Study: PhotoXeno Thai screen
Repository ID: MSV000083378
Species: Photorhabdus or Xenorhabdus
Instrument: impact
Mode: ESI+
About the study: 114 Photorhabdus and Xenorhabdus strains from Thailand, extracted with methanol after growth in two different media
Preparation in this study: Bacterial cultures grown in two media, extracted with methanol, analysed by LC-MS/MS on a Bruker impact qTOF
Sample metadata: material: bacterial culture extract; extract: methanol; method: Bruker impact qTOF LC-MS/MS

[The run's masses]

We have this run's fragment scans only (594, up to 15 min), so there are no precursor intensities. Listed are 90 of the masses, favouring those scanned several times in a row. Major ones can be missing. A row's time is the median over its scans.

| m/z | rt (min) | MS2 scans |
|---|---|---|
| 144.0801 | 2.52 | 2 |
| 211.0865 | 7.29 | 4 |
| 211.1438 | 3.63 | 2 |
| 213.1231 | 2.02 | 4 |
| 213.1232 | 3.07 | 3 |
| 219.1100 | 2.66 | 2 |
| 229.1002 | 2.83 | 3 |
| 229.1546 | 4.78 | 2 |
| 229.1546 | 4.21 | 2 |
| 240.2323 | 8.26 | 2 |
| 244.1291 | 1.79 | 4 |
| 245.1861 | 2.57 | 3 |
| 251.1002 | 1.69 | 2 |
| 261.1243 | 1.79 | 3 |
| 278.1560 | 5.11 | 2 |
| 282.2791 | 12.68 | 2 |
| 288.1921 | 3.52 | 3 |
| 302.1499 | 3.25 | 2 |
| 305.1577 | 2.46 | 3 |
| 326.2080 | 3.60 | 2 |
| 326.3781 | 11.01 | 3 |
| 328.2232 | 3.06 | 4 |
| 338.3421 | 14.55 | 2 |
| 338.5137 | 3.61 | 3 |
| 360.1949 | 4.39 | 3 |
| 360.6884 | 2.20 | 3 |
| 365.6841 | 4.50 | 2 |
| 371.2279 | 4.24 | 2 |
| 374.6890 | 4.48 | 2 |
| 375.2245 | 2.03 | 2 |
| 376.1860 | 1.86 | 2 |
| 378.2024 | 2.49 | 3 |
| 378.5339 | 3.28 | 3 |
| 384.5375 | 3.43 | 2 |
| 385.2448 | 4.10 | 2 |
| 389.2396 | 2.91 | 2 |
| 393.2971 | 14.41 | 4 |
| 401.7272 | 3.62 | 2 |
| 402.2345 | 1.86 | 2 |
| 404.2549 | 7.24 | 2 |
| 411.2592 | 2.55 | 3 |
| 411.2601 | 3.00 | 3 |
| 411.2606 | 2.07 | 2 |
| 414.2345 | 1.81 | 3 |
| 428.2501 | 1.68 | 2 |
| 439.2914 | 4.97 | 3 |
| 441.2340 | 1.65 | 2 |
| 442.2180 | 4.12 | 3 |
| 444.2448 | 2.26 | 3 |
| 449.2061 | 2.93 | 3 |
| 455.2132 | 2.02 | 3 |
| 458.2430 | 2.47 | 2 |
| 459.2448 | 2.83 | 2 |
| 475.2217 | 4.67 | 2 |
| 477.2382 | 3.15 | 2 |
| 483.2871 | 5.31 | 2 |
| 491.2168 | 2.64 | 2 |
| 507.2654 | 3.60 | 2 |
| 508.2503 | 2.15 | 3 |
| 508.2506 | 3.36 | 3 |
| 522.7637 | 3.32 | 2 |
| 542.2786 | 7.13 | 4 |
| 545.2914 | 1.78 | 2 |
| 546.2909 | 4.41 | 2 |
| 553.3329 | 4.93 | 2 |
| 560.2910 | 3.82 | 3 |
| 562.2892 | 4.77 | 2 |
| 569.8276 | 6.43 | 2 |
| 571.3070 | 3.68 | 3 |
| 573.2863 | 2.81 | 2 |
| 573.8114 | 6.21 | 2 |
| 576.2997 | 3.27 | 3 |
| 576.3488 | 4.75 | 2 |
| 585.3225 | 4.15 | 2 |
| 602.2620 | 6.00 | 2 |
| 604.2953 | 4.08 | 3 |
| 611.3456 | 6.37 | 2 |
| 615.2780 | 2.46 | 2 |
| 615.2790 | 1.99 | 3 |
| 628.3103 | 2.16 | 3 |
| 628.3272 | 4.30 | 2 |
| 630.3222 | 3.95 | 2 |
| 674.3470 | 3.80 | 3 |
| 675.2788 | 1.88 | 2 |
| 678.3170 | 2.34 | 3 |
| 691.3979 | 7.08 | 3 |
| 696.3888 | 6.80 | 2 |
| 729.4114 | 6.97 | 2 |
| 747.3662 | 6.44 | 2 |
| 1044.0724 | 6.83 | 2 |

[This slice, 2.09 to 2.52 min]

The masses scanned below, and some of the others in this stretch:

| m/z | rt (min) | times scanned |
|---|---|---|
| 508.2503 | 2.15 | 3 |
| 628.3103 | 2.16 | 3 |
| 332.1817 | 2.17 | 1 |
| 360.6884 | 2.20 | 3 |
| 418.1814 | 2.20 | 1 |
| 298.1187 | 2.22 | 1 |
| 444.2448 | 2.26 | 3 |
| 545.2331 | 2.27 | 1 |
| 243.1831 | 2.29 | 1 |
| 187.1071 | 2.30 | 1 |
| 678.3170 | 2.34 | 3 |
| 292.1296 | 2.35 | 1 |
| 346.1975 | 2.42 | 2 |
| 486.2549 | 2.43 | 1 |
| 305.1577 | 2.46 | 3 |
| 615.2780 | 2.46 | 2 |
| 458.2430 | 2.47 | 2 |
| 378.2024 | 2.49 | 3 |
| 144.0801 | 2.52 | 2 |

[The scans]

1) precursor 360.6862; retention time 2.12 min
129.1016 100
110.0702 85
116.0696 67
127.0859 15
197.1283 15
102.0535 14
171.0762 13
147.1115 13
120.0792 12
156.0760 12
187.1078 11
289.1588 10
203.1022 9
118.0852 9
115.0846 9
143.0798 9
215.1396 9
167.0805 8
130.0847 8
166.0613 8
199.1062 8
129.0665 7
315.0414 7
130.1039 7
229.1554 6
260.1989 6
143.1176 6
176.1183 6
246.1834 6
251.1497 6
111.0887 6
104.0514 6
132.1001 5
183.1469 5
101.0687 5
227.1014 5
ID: Low-mass fragments fit 118.0852 C5H12NO2+, 116.0696 C5H10NO2+, 115.0846 C5H11N2O+, 102.0535 C4H8NO2+, 101.0687 C4H9N2O+.

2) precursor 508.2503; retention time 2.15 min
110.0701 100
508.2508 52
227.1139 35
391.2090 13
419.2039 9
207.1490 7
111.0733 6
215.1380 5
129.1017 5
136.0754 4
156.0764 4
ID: Ion C22H34N7O7+, likely [M+H]+ of C22H33N7O7; structure open. Likely class: Polypeptides.
Peak formulas, by exact mass: m/z 110.0701 C5H8N3+; m/z 136.0754 C8H10NO+; m/z 156.0764 C6H10N3O2+; m/z 207.1490 C12H19N2O+; m/z 391.2090 C18H27N6O4+ (loss of C4H7NO3); m/z 508.2508 C22H34N7O7+ precursor
Chance of each structure for C22H33N7O7 [M+H]+: 0.21 CCC(C)C(NC(=O)CNC(=O)C1CCC(=O)N1)C(=O)NC(Cc1cnc[nH]1)C(=O)NC(C)C(=O)O (in silico); 0.79 none of these

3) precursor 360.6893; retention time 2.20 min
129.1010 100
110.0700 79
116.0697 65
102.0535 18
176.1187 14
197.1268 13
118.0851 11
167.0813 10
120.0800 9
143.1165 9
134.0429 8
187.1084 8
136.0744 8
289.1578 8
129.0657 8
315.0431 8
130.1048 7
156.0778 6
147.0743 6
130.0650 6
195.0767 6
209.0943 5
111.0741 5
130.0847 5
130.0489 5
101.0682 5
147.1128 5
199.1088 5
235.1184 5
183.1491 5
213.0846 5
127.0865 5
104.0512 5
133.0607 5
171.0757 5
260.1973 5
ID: Low-mass fragments fit 118.0851 C5H12NO2+, 116.0697 C5H10NO2+, 102.0535 C4H8NO2+.

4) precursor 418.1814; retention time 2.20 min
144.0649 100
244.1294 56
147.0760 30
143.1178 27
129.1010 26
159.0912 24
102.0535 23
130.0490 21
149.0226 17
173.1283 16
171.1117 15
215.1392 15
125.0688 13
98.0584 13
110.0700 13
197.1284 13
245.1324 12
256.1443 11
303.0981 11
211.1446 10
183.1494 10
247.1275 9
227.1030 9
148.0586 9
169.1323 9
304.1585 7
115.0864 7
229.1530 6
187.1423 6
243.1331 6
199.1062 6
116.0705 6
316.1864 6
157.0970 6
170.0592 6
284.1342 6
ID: Low-mass fragments fit 116.0705 C5H10NO2+, 115.0864 C5H11N2O+, 102.0535 C4H8NO2+.

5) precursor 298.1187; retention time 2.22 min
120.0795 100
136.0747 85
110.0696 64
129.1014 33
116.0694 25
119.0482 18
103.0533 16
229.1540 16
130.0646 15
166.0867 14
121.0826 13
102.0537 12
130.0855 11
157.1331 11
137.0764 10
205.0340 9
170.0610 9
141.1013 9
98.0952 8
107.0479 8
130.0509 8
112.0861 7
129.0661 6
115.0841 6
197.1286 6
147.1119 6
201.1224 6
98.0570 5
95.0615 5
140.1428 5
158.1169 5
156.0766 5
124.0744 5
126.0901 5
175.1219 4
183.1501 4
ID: Candidate ion formulas, none certain: C13H20N3O3S+, score 0.10. Low-mass fragments fit 140.1428 C9H18N+, 116.0694 C5H10NO2+, 115.0841 C5H11N2O+, 102.0537 C4H8NO2+, 98.0952 C6H12N+, 95.0615 C5H7N2+.

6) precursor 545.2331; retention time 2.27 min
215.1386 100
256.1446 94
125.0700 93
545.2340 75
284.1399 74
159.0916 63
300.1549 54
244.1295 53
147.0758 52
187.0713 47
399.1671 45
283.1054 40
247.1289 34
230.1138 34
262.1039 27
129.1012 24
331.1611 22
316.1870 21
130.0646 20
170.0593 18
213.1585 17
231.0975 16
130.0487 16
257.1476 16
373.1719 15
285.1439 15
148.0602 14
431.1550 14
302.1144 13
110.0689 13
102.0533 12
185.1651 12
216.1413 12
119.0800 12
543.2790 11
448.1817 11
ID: Tentative composition C25H33N6O8+. This spectrum alone may not be enough to confirm it.
Peak formulas, by exact mass: m/z 102.0533 C4H8NO2+; m/z 110.0689 C5H8N3+; m/z 119.0800 C4H11N2O2+; m/z 125.0700 C6H9N2O+; m/z 130.0487 C5H8NO3+; m/z 130.0646 C9H8N+; m/z 147.0758 C5H11N2O3+; m/z 159.0916 C10H11N2+; m/z 170.0593 C11H8NO+; m/z 185.1651 C10H21N2O+; m/z 213.1585 C11H21N2O2+; m/z 256.1446 C15H18N3O+; m/z 431.1550 C20H23N4O7+ (loss of C5H10N2O); m/z 448.1817 C20H26N5O7+ (loss of C5H7NO); m/z 545.2340 C25H33N6O8+ precursor

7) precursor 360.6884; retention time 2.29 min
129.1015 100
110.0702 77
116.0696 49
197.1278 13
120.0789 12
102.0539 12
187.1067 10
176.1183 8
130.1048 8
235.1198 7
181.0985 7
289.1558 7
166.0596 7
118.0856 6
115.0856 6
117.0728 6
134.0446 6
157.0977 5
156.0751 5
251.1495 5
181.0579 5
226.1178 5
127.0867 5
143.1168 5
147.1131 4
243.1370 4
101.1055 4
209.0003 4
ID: Low-mass fragments fit 118.0856 C5H12NO2+, 116.0696 C5H10NO2+, 115.0856 C5H11N2O+, 102.0539 C4H8NO2+.

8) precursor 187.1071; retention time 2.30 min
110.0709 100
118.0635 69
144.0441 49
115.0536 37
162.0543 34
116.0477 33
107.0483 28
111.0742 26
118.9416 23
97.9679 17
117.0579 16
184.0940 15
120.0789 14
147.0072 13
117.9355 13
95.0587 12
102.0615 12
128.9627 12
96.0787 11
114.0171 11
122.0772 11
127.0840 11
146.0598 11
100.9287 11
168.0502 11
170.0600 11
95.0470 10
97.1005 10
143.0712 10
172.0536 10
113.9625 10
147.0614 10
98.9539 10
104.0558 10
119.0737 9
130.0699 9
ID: Low-mass fragments fit 114.0171 C4H4NO3+, 97.1005 C7H13+.

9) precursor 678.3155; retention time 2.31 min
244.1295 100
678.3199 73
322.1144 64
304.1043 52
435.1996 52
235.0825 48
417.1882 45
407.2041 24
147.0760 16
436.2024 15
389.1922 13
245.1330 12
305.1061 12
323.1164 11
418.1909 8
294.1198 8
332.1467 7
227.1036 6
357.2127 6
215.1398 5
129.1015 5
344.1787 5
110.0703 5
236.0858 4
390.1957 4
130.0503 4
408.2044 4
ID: Tentative composition C29H44N9O10+.
Peak formulas, by exact mass: m/z 110.0703 C5H8N3+; m/z 130.0503 C5H8NO3+; m/z 147.0760 C5H11N2O3+; m/z 678.3199 C29H44N9O10+ precursor

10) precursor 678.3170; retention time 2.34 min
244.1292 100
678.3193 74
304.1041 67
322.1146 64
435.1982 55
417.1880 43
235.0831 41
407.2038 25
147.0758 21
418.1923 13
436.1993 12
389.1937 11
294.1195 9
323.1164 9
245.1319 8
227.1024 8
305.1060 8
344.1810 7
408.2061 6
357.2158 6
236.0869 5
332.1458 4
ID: Tentative composition C29H44N9O10+.
Peak formulas, by exact mass: m/z 147.0758 C5H11N2O3+; m/z 678.3193 C29H44N9O10+ precursor

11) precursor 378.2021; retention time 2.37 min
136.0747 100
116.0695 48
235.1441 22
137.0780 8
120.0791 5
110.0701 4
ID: [M+H]+ of C19H27N3O5; probably Tyr-Val-Pro, CC(C)C(NC(=O)C(N)Cc1ccc(O)cc1)C(=O)N1CCCC1C(=O)O or a near isomer. Likely class: Carboxylic acids and derivatives.
Peak formulas, by exact mass: m/z 110.0701 C5H8N3+; m/z 116.0695 C5H10NO2+; m/z 136.0747 C8H10NO+

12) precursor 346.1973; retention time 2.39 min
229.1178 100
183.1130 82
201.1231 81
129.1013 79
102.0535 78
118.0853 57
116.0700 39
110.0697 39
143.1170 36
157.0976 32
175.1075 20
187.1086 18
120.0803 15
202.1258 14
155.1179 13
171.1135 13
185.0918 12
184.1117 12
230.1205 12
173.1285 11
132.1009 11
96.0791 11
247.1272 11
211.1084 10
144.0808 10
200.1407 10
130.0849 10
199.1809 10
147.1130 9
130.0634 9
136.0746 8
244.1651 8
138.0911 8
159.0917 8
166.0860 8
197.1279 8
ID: [M+H]+ of C15H27N3O6; a weak lead is Glu-Val-Val, CC(C)C(NC(=O)C(NC(=O)C(N)CCC(=O)O)C(C)C)C(=O)O or something close to it.
Peak formulas, by exact mass: m/z 96.0791 C6H10N+; m/z 102.0535 C4H8NO2+; m/z 110.0697 C5H8N3+; m/z 116.0700 C5H10NO2+; m/z 118.0853 C5H12NO2+; m/z 130.0634 C9H8N+; m/z 130.0849 C6H12NO2+; m/z 132.1009 C6H14NO2+; m/z 136.0746 C8H10NO+; m/z 138.0911 C8H12NO+; m/z 143.1170 C7H15N2O+; m/z 144.0808 C10H10N+; m/z 147.1130 C6H15N2O2+ (loss of C9H13NO4); m/z 155.1179 C8H15N2O+ (loss of C7H13NO5); m/z 157.0976 C7H13N2O2+ (loss of C8H15NO4); m/z 159.0917 C10H11N2+; m/z 166.0860 C9H12NO2+ (loss of C6H16N2O4); m/z 171.1135 C8H15N2O2+ (loss of C7H13NO4); m/z 173.1285 C8H17N2O2+ (loss of C7H11NO4); m/z 175.1075 C7H15N2O3+ (loss of C8H13NO3); m/z 183.1130 C9H15N2O2+ (loss of C6H13NO4); m/z 184.1117 C13H14N+; m/z 185.0918 C8H13N2O3+ (loss of C7H15NO3); m/z 197.1279 C10H17N2O2+ (loss of C5H11NO4); m/z 199.1809 C11H23N2O+ (loss of C4H5NO5); m/z 200.1407 C14H18N+; m/z 201.1231 C9H17N2O3+ (loss of C6H11NO3); m/z 211.1084 C10H15N2O3+ (loss of C5H13NO3); m/z 229.1178 C10H17N2O4+ (loss of C5H11NO2); m/z 244.1651 C11H22N3O3+ (loss of C4H6O3); m/z 247.1272 C10H19N2O5+ (loss of C5H9NO)
Chance of each structure for C15H27N3O6 [M+H]+: 0.37 Glu-Val-Val, CC(C)C(NC(=O)C(NC(=O)C(N)CCC(=O)O)C(C)C)C(=O)O; 0.63 none of these

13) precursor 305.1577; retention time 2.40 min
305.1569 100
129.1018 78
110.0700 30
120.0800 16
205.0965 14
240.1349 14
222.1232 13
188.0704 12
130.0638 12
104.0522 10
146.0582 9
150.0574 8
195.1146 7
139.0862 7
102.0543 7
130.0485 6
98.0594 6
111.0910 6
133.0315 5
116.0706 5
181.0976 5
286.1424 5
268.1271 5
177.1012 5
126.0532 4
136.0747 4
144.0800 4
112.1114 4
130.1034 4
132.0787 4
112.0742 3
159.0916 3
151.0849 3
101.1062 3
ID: Candidate ion formulas, none certain: C15H21N4O3+, score 0.12. Low-mass fragments fit 116.0706 C5H10NO2+, 102.0543 C4H8NO2+.

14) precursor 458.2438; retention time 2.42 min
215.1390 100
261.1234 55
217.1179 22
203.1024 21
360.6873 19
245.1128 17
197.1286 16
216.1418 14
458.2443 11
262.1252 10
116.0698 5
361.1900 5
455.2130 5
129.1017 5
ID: Candidate ion formulas, none certain: C25H36N3O3S+, score 0.09. Low-mass fragments fit 116.0698 C5H10NO2+.

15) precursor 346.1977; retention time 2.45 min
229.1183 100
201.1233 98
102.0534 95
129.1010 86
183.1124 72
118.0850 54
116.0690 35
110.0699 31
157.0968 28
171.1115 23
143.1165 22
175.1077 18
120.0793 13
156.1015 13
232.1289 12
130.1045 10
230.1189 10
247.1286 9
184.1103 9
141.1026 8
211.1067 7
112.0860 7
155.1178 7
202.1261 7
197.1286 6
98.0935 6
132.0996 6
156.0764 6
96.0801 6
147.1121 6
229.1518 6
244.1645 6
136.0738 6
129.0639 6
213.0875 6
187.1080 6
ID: [M+H]+ of C15H27N3O6; a weak lead is Glu-Val-Val, CC(C)C(NC(=O)C(NC(=O)C(N)CCC(=O)O)C(C)C)C(=O)O or something close to it.
Peak formulas, by exact mass: m/z 96.0801 C6H10N+; m/z 102.0534 C4H8NO2+; m/z 110.0699 C5H8N3+; m/z 112.0860 C5H10N3+; m/z 116.0690 C5H10NO2+; m/z 118.0850 C5H12NO2+; m/z 129.0639 C5H9N2O2+; m/z 132.0996 C6H14NO2+; m/z 136.0738 C8H10NO+; m/z 141.1026 C7H13N2O+; m/z 143.1165 C7H15N2O+; m/z 147.1121 C6H15N2O2+ (loss of C9H13NO4); m/z 155.1178 C8H15N2O+ (loss of C7H13NO5); m/z 156.0764 C6H10N3O2+ (loss of C9H18O4); m/z 156.1015 C8H14NO2+ (loss of C7H14N2O4); m/z 157.0968 C7H13N2O2+ (loss of C8H15NO4); m/z 171.1115 C8H15N2O2+ (loss of C7H13NO4); m/z 175.1077 C7H15N2O3+ (loss of C8H13NO3); m/z 183.1124 C9H15N2O2+ (loss of C6H13NO4); m/z 184.1103 C13H14N+; m/z 187.1080 C8H15N2O3+ (loss of C7H13NO3); m/z 197.1286 C10H17N2O2+ (loss of C5H11NO4); m/z 201.1233 C9H17N2O3+ (loss of C6H11NO3); m/z 211.1067 C10H15N2O3+ (loss of C5H13NO3); m/z 229.1183 C10H17N2O4+ (loss of C5H11NO2); m/z 232.1289 C9H18N3O4+ (loss of C6H10O2); m/z 244.1645 C11H22N3O3+ (loss of C4H6O3); m/z 247.1286 C10H19N2O5+ (loss of C5H9NO)
Chance of each structure for C15H27N3O6 [M+H]+: 0.37 Glu-Val-Val, CC(C)C(NC(=O)C(NC(=O)C(N)CCC(=O)O)C(C)C)C(=O)O; 0.63 none of these

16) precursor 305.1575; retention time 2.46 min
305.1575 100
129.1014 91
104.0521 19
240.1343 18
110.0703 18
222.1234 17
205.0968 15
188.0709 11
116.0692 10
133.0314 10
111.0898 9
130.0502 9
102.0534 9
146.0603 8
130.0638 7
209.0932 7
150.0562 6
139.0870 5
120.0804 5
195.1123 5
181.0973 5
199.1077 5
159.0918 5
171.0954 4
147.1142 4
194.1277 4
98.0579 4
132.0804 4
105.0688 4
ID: Candidate ion formulas, none certain: C15H21N4O3+, score 0.08. Low-mass fragments fit 116.0692 C5H10NO2+, 102.0534 C4H8NO2+.

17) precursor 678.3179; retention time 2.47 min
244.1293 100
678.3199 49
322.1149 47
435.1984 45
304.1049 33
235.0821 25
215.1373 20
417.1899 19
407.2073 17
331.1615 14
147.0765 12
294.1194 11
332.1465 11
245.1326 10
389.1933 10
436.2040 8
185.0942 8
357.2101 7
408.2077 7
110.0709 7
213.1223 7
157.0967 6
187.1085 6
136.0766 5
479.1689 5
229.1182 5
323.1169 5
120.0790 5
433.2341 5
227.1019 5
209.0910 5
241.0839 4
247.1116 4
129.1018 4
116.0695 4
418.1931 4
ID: Tentative composition C29H44N9O10+.
Peak formulas, by exact mass: m/z 110.0709 C5H8N3+; m/z 116.0695 C5H10NO2+; m/z 136.0766 C8H10NO+; m/z 147.0765 C5H11N2O3+; m/z 157.0967 C7H13N2O2+; m/z 185.0942 C13H13O+; m/z 209.0910 C10H13N2O3+; m/z 213.1223 C10H17N2O3+; m/z 678.3199 C29H44N9O10+ precursor

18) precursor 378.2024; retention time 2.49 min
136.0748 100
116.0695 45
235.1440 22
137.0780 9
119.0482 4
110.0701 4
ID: [M+H]+ of C19H27N3O5; probably Tyr-Val-Pro, CC(C)C(NC(=O)C(N)Cc1ccc(O)cc1)C(=O)N1CCCC1C(=O)O or a near isomer. Likely class: Carboxylic acids and derivatives.
Peak formulas, by exact mass: m/z 110.0701 C5H8N3+; m/z 116.0695 C5H10NO2+; m/z 119.0482 C8H7O+; m/z 136.0748 C8H10NO+

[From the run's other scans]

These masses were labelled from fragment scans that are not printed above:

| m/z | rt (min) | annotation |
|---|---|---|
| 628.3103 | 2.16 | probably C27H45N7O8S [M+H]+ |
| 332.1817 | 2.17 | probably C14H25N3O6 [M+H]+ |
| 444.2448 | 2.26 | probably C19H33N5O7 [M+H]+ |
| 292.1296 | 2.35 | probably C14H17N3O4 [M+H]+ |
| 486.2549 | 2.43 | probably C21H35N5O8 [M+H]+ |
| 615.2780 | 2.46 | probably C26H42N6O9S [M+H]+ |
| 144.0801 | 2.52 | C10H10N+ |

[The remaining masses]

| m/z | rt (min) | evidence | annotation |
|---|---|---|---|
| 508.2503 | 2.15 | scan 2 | probably C22H33N7O7 [M+H]+ |
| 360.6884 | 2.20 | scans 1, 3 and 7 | unknown |
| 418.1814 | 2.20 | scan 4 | unknown |
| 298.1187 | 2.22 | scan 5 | unknown |
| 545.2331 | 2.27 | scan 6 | tentatively C25H33N6O8+ |
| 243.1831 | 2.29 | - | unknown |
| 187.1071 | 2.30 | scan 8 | unknown |
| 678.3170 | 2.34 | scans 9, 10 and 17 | tentatively C29H44N9O10+ |
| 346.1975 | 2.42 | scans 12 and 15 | tentatively Glu-Val-Val or an isomer, C15H27N3O6 [M+H]+ |
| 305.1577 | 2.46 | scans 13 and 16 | unknown |
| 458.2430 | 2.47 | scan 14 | unknown |
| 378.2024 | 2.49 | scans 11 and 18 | likely Tyr-Val-Pro or an isomer, C19H27N3O5 [M+H]+ |